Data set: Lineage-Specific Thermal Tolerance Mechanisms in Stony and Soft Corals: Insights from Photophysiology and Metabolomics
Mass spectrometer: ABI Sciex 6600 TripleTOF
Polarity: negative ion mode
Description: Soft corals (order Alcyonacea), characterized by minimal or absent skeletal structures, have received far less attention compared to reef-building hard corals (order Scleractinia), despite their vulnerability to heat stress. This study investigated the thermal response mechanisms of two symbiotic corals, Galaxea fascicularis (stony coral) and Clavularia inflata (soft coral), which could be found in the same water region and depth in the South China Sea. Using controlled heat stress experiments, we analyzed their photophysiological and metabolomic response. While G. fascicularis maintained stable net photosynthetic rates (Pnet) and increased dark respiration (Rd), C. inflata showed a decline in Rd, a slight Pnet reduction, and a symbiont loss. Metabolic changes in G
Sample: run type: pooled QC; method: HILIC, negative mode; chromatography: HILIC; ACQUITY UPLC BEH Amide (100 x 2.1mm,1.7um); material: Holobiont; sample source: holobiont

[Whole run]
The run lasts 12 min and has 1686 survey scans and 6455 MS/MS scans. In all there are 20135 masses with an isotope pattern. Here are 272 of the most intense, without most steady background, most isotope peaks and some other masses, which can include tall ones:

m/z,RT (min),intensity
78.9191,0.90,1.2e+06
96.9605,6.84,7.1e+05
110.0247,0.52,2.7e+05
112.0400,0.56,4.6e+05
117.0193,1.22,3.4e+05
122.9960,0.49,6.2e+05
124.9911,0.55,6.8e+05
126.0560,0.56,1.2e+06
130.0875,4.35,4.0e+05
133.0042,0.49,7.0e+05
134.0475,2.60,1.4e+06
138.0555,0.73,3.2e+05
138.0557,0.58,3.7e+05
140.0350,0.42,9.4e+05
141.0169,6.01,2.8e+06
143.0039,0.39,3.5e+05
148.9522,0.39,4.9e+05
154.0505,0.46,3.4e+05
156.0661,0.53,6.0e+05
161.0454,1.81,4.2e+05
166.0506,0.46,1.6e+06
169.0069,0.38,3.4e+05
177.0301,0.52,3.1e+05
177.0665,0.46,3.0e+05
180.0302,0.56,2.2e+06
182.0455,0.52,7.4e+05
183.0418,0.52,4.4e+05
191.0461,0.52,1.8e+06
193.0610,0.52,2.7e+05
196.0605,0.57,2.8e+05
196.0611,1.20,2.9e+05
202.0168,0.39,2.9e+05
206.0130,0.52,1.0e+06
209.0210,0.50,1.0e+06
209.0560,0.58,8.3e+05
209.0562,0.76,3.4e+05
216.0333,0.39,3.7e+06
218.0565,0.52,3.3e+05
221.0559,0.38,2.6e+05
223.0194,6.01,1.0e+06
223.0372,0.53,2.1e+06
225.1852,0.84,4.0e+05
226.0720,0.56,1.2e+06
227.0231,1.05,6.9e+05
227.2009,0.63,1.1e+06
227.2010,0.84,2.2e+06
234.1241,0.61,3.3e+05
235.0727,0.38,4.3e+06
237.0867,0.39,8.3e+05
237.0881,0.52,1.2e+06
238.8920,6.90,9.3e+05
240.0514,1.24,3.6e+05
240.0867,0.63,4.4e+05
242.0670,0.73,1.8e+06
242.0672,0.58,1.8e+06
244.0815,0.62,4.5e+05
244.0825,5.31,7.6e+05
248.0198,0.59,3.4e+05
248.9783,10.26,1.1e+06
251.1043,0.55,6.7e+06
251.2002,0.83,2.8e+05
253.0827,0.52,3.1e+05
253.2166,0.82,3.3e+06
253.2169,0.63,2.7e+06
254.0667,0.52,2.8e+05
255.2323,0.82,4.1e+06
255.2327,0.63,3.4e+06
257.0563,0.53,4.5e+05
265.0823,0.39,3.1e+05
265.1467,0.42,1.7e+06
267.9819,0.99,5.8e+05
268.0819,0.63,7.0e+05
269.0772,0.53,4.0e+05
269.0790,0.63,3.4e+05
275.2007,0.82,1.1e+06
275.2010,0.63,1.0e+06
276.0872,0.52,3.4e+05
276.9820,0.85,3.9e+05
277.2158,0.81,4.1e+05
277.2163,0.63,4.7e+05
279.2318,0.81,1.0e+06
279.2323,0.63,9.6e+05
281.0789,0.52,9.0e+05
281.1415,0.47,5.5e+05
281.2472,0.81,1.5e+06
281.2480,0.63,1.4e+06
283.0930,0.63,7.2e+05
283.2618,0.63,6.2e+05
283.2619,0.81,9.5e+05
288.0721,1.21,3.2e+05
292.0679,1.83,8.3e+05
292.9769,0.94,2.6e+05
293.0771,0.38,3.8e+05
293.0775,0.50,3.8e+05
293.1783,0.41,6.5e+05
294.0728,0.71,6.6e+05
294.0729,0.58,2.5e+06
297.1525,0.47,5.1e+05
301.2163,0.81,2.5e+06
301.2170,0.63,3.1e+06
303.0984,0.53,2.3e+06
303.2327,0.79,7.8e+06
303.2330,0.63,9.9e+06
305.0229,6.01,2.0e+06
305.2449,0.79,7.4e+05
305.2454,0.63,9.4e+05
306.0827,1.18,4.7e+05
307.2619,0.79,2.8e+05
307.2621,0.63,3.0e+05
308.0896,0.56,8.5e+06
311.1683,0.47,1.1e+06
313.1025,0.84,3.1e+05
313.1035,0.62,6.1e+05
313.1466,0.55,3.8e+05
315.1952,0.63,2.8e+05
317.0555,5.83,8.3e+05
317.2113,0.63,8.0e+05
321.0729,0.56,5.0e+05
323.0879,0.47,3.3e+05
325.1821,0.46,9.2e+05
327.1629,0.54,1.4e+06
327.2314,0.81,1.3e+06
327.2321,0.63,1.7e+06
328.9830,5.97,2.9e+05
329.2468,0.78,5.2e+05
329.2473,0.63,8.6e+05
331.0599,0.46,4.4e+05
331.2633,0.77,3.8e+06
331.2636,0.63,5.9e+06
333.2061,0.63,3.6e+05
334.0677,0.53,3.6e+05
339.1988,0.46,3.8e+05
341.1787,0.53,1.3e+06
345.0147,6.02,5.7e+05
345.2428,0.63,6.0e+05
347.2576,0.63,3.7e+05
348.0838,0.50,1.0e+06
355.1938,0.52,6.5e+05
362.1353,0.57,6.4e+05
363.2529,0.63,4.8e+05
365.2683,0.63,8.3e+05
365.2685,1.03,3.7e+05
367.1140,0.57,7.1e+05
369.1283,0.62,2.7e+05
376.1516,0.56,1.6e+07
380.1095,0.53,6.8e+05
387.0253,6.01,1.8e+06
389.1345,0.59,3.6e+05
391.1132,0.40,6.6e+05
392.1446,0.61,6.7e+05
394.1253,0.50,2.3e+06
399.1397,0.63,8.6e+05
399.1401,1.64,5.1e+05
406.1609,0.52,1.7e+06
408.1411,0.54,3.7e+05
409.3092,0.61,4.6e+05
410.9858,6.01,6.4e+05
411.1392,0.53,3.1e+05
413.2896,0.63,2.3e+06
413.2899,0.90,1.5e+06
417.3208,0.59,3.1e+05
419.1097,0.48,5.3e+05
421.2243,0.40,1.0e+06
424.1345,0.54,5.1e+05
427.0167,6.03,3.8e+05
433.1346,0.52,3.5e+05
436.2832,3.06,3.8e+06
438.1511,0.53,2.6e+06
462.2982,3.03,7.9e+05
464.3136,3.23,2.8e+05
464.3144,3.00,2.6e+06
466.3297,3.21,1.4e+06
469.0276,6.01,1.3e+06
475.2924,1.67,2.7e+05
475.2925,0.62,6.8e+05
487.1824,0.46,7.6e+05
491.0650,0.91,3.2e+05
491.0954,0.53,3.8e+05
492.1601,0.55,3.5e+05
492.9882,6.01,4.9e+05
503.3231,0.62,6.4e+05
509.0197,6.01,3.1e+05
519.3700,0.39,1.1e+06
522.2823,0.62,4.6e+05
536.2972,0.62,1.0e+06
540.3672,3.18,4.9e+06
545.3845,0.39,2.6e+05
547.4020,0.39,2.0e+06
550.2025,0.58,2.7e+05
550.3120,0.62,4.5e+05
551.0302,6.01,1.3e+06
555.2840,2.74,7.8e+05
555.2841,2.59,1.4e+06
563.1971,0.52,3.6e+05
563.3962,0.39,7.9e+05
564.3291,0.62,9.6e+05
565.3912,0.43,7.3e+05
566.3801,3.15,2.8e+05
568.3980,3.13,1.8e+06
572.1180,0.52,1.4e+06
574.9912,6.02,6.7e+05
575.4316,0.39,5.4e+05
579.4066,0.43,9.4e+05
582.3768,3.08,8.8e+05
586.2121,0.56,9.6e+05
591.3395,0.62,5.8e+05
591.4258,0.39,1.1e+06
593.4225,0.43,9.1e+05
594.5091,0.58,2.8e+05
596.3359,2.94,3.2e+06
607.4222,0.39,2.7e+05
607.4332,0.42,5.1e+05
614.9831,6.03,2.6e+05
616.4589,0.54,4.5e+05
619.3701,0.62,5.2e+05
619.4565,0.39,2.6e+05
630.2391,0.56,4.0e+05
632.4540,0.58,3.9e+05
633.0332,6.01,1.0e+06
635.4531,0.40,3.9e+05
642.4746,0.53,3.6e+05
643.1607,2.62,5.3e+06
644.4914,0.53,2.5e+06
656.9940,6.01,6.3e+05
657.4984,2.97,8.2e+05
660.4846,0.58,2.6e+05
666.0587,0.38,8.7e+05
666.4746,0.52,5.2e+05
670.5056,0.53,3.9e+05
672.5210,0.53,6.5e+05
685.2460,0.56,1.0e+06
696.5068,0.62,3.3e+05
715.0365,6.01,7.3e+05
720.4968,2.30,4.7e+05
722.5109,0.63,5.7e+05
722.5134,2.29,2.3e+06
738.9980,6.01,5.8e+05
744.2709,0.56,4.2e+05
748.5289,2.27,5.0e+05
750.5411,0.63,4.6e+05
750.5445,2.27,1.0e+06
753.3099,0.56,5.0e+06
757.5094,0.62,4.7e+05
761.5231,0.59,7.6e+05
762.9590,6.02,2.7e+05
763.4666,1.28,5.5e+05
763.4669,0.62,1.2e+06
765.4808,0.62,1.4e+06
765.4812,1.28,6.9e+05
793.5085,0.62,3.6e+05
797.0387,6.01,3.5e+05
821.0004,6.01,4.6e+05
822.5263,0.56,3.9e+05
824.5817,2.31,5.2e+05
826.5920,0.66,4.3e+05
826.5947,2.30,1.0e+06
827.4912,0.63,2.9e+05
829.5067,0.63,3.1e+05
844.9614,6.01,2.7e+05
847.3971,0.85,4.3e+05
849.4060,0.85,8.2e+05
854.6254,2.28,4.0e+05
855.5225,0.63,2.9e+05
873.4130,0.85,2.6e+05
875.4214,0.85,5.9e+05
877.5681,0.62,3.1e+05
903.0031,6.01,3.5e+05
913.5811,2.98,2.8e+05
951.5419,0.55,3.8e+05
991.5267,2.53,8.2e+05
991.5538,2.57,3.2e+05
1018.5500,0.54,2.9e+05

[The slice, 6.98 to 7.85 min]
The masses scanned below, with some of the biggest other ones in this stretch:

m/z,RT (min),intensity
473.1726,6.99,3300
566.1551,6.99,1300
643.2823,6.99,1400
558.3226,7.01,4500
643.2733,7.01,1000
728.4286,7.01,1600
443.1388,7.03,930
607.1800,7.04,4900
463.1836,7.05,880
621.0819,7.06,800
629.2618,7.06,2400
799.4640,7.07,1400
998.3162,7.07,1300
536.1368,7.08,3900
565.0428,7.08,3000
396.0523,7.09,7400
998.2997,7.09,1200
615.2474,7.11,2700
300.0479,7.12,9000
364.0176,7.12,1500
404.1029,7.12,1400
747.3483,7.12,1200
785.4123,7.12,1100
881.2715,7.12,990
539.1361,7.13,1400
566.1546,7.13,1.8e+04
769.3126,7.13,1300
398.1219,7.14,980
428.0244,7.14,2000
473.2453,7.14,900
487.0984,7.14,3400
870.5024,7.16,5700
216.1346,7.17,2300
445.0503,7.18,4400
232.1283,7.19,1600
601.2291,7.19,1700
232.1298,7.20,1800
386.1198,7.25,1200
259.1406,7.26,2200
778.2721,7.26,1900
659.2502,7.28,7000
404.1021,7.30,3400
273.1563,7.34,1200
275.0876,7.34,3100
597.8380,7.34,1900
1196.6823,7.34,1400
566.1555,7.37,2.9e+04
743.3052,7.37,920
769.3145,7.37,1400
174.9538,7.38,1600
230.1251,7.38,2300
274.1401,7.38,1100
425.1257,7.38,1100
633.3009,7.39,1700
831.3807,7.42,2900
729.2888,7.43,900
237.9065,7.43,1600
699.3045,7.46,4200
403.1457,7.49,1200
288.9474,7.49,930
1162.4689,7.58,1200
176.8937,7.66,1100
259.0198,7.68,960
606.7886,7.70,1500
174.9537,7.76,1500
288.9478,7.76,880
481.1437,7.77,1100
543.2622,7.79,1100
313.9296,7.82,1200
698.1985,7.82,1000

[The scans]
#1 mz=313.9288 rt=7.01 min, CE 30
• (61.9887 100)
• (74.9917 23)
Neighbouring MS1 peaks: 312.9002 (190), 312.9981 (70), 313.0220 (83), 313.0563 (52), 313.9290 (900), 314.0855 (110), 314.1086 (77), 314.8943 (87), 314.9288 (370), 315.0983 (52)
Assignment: Likely inorganic or metal-containing ion. A better scan would help confirm this. Confidence 0.78.

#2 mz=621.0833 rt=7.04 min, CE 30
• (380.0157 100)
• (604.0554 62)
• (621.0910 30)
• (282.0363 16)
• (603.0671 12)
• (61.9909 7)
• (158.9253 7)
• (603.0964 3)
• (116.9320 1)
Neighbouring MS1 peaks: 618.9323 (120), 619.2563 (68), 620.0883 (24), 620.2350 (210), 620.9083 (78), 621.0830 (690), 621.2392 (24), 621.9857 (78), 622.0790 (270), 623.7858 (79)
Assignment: Best ion formula, uncertain: C17H27N4O17P2-. Confidence 0.66.
Fragment ions:
- 621.0910: precursor
- 604.0554: C17H24N3O17P2- (loss of NH3)

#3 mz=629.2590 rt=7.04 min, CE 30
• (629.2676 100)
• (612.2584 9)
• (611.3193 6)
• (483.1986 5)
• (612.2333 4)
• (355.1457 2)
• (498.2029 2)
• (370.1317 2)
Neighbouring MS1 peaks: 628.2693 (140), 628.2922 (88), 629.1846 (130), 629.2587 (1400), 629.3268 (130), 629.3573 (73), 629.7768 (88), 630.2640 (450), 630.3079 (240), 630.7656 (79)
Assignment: Mass differences fit NH3 to 612.2333, C6H10O4 to 483.1986.

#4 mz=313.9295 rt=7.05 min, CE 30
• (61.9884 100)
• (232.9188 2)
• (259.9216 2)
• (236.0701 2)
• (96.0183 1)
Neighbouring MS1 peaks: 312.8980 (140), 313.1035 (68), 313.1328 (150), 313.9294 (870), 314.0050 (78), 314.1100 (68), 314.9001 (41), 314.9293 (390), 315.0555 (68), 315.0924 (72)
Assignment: Likely inorganic or metal-containing ion. A better scan would help confirm this. Confidence 0.78.

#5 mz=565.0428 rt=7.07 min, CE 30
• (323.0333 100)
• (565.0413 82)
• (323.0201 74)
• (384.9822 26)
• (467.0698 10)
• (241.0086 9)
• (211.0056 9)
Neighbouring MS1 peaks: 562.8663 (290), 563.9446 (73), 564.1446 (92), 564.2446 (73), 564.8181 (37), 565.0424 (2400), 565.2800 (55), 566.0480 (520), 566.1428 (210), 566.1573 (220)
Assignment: Mass differences fit C6H12O6 to 384.9822. Candidate ion formulas, none certain: C15H23N2O17P2- 0.24. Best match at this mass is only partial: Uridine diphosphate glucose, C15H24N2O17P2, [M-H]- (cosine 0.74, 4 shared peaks).

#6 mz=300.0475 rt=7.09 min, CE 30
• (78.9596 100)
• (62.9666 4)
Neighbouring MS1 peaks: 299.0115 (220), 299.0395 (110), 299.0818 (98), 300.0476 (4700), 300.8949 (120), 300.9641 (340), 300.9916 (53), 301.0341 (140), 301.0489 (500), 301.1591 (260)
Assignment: C8H15NO9P-; most likely C8H16NO9P as [M-H]-. No structure assigned. A better scan would help confirm this. Confidence 0.92.
Fragment ions:
- 78.9596: O3P-
Possible structures for C8H16NO9P [M-H]- (probability):
- N-Acetyl-glucosamine 1-phosphate, CC(=O)NC1C(OP(=O)(O)O)OC(CO)C(O)C1O 0.26
- N-Acetyl-D-Glucosamine 6-Phosphate, CC(=O)NC1C(O)OC(COP(=O)(O)O)C(O)C1O 0.04
- none of these 0.70

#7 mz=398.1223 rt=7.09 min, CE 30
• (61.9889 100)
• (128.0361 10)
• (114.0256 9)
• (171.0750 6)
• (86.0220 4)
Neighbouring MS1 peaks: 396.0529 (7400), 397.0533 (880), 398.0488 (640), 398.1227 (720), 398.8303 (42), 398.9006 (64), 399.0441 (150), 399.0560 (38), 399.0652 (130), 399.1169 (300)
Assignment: Best ion formula, uncertain: C21H20NO7-. A better scan would help confirm this. Confidence 0.70.
Fragment ions:
- 128.0361: C5H6NO3-

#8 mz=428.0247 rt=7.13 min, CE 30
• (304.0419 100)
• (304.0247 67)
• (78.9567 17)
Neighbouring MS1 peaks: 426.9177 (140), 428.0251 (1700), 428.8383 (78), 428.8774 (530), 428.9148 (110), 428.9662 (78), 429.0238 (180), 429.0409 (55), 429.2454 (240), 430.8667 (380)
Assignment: Composition C11H16N3O11P2-; not identified further. A better scan would help confirm this.

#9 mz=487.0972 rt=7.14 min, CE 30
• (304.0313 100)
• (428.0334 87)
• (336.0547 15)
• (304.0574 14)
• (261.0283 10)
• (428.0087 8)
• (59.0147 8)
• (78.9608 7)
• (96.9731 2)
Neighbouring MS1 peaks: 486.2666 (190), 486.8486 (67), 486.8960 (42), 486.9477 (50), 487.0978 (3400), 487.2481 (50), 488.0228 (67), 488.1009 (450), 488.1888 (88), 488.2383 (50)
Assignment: Tentatively Citicoline, C[N+](C)(C)CCOP(=O)(O)OP(=O)([O-])OCC1OC(n2ccc(N)nc2=O)C(O)C1O (C14H26N4O11P2, [M-H]-). Confidence 0.56. Class: Pyrimidine nucleotides.
Fragment ions:
- 59.0147: C2H3O2-
Possible structures for C14H26N4O11P2 [M-H]- (probability):
- Citicoline, C[N+](C)(C)CCOP(=O)(O)OP(=O)([O-])OCC1OC(n2ccc(N)nc2=O)C(O)C1O 0.56
- none of these 0.44

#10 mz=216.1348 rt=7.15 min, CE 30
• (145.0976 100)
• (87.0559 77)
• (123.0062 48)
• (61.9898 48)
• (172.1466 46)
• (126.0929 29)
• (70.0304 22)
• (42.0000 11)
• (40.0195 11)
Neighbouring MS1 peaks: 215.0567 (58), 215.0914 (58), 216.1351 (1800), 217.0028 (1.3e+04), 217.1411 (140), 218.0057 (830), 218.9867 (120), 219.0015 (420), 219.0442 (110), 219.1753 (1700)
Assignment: Composition C9H18N3O3-; not identified further. A better scan would help confirm this. Confidence 0.98.
Fragment ions:
- 172.1466: C8H18N3O- (loss of CO2)
- 145.0976: C6H13N2O2- (loss of C3H5NO)
- 126.0929: C7H12NO- (loss of C2H6N2O2)
- 87.0559: C3H7N2O- (loss of C6H11NO2)
- 70.0304: C3H4NO- (loss of C6H14N2O2)
- 42.0000: CNO- (loss of C8H18N2O2)
- 40.0195: C2H2N- (loss of C7H16N2O3)

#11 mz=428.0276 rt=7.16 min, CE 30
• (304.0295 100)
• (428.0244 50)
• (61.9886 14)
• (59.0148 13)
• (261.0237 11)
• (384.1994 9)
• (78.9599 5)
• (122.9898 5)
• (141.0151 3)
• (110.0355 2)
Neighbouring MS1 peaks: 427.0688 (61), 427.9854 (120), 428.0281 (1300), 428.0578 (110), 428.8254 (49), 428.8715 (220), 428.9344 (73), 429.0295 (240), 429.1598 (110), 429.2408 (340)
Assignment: Best ion formula, uncertain: C11H16N3O11P2-. May be an in-source fragment.

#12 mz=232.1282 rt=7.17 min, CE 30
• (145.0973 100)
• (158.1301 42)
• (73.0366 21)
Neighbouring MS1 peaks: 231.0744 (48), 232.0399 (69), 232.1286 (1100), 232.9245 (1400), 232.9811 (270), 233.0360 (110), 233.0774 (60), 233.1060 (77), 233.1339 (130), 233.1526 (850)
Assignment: C9H18N3O4-; most likely C9H19N3O4 as [M-H]-. No structure assigned. A better scan would help confirm this. Confidence 0.72.
Fragment ions:
- 158.1301: C7H16N3O- (loss of C2H2O3)
- 145.0973: C6H13N2O2- (loss of C3H5NO2)
Possible structures for C9H19N3O4 [M-H]- (probability):
- Lysinoalanine, (S,S)-, NC(CCCCNCC(N)C(=O)O)C(=O)O 0.12
- none of these 0.88

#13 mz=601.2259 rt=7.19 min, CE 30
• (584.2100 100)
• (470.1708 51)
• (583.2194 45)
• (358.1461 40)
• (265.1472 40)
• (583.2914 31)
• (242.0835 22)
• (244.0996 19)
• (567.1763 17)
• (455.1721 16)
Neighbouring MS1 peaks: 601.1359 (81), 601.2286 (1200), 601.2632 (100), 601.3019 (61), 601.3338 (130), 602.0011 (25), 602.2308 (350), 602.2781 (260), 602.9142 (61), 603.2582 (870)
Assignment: Mass differences fit H2O to 583.2194, C6H10O4 to 455.1721.

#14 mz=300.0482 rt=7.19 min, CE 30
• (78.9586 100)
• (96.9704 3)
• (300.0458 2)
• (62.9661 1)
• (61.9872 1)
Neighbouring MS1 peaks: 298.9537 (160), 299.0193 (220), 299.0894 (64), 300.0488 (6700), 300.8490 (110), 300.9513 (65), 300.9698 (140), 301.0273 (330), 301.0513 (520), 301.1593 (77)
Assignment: [M-H]- of C8H16NO9P; probably N-Acetyl-glucosamine 1-phosphate, CC(=O)NC1C(OP(=O)(O)O)OC(CO)C(O)C1O or a near isomer. Confidence 0.79.
Fragment ions:
- 300.0458: precursor
- 78.9586: O3P-
Possible structures for C8H16NO9P [M-H]- (probability):
- N-Acetyl-glucosamine 1-phosphate, CC(=O)NC1C(OP(=O)(O)O)OC(CO)C(O)C1O 0.21
- CC(=O)C1(OP(=O)(O)O)OC(CO)C(O)C(O)C1N 0.04
- CC(=O)NC1C(O)C(CO)OC(OP(=O)(O)O)C1O 0.03
- none of these 0.72

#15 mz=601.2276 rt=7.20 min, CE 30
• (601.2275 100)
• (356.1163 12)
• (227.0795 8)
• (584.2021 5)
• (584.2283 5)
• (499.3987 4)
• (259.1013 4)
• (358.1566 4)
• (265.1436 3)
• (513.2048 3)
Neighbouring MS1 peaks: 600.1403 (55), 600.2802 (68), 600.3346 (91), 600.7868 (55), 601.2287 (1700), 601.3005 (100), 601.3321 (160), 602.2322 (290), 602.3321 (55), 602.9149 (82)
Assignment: Mass differences fit NH3 to 584.2021. Candidate ion formulas, none certain: C32H33N4O8- 0.14.

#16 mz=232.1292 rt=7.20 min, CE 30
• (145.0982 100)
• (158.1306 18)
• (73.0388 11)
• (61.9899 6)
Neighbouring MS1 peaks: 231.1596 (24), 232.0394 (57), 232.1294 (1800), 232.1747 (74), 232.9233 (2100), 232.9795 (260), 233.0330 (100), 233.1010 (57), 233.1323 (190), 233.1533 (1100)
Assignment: C9H18N3O4-; most likely C9H19N3O4 as [M-H]-. No structure assigned. A better scan would help confirm this. Confidence 0.72.
Fragment ions:
- 158.1306: C7H16N3O- (loss of C2H2O3)
- 145.0982: C6H13N2O2- (loss of C3H5NO2)
Possible structures for C9H19N3O4 [M-H]- (probability):
- Lysinoalanine, (S,S)-, NC(CCCCNCC(N)C(=O)O)C(=O)O 0.12
- none of these 0.88

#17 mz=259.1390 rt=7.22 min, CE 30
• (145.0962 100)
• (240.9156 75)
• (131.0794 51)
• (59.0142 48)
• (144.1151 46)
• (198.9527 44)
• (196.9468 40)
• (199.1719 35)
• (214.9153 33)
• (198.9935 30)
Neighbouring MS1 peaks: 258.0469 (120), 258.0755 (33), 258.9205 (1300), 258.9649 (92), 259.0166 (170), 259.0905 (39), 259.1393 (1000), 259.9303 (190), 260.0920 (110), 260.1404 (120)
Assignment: Fragments with one fitting formula: 59.0142 C2H3O2-. The spectrum may be mixed.

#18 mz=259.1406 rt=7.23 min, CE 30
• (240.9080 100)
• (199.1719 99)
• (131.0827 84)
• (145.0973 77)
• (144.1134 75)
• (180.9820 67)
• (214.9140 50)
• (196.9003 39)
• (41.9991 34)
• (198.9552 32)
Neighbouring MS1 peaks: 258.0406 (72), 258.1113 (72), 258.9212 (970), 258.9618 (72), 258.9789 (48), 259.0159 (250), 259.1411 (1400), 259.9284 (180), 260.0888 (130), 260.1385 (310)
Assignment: Fragments with one fitting formula: 145.0973 C6H13N2O2-.

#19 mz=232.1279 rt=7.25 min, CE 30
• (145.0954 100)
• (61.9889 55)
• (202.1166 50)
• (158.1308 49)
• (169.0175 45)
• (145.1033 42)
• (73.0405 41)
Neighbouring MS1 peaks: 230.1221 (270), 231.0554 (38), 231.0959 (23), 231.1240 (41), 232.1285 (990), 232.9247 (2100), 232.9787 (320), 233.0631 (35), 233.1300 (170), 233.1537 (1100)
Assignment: Best ion formula, uncertain: C9H18N3O4-. A better scan would help confirm this.

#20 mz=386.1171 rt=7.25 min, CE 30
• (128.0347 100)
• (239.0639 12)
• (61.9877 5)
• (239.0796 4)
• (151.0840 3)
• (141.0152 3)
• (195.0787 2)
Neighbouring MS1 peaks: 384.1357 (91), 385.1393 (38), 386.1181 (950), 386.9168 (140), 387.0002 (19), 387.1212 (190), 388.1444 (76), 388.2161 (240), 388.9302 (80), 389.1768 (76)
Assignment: Best ion formula, uncertain: C15H20N3O9-. Confidence 0.81.
Fragment ions:
- 128.0347: C5H6NO3-

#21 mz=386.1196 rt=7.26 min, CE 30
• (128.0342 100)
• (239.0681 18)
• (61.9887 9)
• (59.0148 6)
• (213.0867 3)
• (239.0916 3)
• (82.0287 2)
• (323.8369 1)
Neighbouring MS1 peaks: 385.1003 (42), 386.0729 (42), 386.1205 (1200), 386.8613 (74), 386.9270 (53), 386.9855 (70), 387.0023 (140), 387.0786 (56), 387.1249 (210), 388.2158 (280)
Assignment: Best ion formula, uncertain: C15H20N3O9-. A better scan would help confirm this. Confidence 0.79.
Fragment ions:
- 239.0681: C10H11N2O5- (loss of C5H9NO4)
- 128.0342: C5H6NO3-
- 59.0148: C2H3O2-

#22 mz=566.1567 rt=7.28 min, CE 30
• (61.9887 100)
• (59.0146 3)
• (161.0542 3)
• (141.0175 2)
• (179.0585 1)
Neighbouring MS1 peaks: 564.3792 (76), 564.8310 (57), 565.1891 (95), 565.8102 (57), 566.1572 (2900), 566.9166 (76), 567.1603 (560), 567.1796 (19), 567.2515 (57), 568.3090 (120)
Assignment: No annotation.

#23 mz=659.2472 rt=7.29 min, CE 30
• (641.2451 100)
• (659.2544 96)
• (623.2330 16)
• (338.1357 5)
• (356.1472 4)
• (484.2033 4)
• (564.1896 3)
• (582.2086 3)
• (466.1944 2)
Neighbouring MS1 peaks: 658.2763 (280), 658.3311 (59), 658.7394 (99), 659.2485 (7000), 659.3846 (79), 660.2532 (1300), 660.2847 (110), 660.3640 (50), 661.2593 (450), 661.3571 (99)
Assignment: C26H39N6O14-; most likely C26H40N6O14 as [M-H]-. No structure assigned. Confidence 0.78.
Fragment ions:
- 659.2544: precursor
- 641.2451: C26H37N6O13- (loss of H2O)
- 623.2330: C26H35N6O12- (loss of 2 H2O)
- 338.1357: C15H20N3O6-

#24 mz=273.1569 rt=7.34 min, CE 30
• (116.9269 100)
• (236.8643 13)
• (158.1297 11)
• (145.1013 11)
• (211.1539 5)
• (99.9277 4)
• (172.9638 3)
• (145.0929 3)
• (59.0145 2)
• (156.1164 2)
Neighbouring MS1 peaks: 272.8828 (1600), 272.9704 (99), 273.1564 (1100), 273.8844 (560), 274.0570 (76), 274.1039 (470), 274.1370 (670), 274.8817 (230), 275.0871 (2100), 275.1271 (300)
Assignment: Best ion formula, uncertain: C11H21N4O4-. The call may need more than this one scan. Some main peaks are unassigned, so the spectrum may be mixed. The spectrum may be mixed.

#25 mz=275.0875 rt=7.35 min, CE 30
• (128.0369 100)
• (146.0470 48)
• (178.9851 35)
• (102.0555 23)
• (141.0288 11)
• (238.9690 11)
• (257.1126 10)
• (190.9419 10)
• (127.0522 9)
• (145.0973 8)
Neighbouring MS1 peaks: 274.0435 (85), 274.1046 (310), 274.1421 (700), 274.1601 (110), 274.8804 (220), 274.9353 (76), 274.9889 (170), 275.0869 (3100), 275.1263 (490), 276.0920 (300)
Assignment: Composition C10H15N2O7-; not identified further. Confidence 0.98. Class: Carboxylic acids and derivatives. A better scan would help confirm this.
Fragment ions:
- 146.0470: C5H8NO4- (loss of C5H7NO3)
- 145.0973: C6H13N2O2- (loss of C4H2O5)
- 127.0522: C5H7N2O2- (loss of C5H8O5)
- 102.0555: C4H8NO2- (loss of C6H7NO5)

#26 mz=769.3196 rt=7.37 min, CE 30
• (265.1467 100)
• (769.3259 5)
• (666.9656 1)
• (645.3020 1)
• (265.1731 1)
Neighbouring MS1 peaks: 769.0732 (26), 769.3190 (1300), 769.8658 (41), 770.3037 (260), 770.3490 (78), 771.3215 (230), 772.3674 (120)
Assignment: Best ion formula, uncertain: C41H41N10O6-. Confidence 0.56.
Possible structures for C41H42N10O6 [M-H]- (probability):
- CC1CN(c2ccc(C#N)c3ncccc23)C(C)CN1C(=O)Nc1ccc(OCCN2CCN(c3ccc4c(c3)C(=O)N(C3CCC(=O)NC3=O)C4=O)CC2)nc1 0.15
- none of these 0.85

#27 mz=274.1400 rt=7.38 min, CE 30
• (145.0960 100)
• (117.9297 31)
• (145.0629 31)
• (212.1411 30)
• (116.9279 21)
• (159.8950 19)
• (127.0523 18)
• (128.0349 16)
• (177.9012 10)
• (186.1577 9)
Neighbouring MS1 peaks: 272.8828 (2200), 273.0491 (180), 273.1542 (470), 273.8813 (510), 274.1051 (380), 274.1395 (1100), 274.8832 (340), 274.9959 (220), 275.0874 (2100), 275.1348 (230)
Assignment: Unknown.

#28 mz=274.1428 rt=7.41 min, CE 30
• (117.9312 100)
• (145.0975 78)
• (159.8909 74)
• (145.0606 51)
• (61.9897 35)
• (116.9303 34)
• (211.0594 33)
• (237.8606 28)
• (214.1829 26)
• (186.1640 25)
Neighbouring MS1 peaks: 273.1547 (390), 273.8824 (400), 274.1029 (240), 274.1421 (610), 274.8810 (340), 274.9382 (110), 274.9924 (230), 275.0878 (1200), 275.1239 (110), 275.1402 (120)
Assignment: No annotation. The spectrum may be mixed.

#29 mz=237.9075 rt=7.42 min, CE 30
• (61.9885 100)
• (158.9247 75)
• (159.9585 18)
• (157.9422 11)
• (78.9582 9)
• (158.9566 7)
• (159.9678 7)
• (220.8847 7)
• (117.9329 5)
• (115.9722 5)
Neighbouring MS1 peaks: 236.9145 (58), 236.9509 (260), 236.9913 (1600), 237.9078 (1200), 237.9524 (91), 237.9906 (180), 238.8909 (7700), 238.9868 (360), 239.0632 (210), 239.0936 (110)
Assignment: Likely inorganic or metal-containing ion. Confidence 0.80.

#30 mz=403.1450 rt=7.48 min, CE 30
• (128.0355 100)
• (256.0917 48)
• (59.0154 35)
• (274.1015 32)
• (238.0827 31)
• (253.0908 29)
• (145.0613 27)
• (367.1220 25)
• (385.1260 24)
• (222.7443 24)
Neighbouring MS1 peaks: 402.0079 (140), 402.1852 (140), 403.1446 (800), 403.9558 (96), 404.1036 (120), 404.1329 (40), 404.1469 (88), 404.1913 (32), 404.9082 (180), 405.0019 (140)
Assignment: Best ion formula, uncertain: C15H23N4O9-. Confidence 0.58.
Fragment ions:
- 238.0827: C10H12N3O4- (loss of C5H11NO5)
- 145.0613: C5H9N2O3-
- 128.0355: C5H6NO3-

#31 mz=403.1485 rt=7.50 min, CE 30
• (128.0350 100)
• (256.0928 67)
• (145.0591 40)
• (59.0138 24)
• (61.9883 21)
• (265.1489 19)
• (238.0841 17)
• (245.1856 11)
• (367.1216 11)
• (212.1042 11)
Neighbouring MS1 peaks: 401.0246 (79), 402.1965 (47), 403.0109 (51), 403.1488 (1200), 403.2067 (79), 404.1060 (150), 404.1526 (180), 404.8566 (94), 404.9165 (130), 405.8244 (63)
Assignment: Best ion formula, uncertain: C15H23N4O9-. Confidence 0.78.
Fragment ions:
- 256.0928: C10H14N3O5- (loss of C5H9NO4)
- 238.0841: C10H12N3O4- (loss of C5H11NO5)
- 212.1042: C9H14N3O3- (loss of C6H9NO6)
- 128.0350: C5H6NO3-
- 59.0138: C2H3O2-

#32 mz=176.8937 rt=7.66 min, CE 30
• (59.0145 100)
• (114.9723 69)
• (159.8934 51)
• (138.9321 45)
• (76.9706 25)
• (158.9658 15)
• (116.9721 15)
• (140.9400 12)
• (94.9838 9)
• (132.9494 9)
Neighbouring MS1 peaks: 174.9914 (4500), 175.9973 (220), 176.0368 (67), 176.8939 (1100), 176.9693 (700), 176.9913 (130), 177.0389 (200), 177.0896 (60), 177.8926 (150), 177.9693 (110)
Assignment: Likely inorganic or metal-containing ion. Confidence 0.80. The spectrum may be mixed.

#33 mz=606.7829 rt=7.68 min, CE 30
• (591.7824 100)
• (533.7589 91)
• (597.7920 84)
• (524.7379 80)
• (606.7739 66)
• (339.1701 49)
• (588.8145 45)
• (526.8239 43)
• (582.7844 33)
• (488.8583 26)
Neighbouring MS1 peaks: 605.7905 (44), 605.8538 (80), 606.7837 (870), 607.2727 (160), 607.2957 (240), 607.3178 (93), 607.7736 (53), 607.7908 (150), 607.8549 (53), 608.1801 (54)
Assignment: Not annotated.

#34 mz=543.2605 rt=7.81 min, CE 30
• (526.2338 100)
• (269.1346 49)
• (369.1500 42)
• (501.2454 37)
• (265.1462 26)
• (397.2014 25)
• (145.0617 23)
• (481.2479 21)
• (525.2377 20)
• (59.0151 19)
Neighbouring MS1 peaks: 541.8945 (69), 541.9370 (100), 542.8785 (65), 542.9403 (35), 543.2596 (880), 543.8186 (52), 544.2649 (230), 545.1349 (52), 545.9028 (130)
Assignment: Mass differences fit NH3 to 526.2338, C6H10O4 to 397.2014. Fragments with one fitting formula: 59.0151 C2H3O2-. Candidate ion formulas, none certain: C29H34F3N4O3- 0.13.

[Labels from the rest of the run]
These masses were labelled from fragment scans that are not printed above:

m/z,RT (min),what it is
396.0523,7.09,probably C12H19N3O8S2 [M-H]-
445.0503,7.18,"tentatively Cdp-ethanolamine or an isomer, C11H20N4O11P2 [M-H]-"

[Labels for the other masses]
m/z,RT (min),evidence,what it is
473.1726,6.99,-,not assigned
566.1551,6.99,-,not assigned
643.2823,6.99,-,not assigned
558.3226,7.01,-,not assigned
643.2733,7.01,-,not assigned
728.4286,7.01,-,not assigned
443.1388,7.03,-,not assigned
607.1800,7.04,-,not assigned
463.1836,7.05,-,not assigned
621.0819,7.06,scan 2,tentatively C17H27N4O17P2-
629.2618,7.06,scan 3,not assigned
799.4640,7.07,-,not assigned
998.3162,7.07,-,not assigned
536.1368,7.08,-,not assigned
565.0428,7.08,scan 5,not assigned
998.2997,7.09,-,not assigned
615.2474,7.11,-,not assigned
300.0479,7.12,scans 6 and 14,"likely N-Acetyl-glucosamine 1-phosphate or an isomer, C8H16NO9P [M-H]-"
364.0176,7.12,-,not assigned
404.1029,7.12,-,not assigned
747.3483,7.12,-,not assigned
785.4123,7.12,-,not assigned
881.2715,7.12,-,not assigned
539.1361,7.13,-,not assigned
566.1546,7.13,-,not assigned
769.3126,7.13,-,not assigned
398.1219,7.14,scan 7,tentatively C21H20NO7-
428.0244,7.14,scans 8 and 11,probably C11H16N3O11P2-
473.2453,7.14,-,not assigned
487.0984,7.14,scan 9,"tentatively Citicoline, C14H26N4O11P2 [M-H]-"
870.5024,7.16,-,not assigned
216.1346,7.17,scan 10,probably C9H18N3O3-
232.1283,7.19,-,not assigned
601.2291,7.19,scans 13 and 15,not assigned
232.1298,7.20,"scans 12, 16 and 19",probably C9H19N3O4 [M-H]-
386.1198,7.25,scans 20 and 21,tentatively C15H20N3O9-
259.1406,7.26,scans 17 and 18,not assigned
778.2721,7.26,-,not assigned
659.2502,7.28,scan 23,probably C26H40N6O14 [M-H]-
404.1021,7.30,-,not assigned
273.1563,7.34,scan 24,tentatively C11H21N4O4- (the spectrum may be mixed)
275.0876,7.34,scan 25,probably C10H15N2O7-
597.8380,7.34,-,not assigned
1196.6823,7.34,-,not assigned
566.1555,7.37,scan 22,not assigned
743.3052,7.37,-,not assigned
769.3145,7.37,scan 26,tentatively C41H41N10O6-
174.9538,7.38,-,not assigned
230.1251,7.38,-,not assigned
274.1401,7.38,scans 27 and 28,not assigned
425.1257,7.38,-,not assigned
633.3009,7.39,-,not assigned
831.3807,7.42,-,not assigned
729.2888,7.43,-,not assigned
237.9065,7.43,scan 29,probably an inorganic or metal-containing ion
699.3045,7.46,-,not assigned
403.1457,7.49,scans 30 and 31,tentatively C15H23N4O9-
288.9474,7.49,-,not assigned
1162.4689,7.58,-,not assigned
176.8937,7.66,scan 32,probably an inorganic or metal-containing ion
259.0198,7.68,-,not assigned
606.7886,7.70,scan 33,not assigned
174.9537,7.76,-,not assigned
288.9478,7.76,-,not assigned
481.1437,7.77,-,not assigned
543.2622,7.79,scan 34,not assigned
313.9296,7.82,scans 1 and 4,probably an inorganic or metal-containing ion
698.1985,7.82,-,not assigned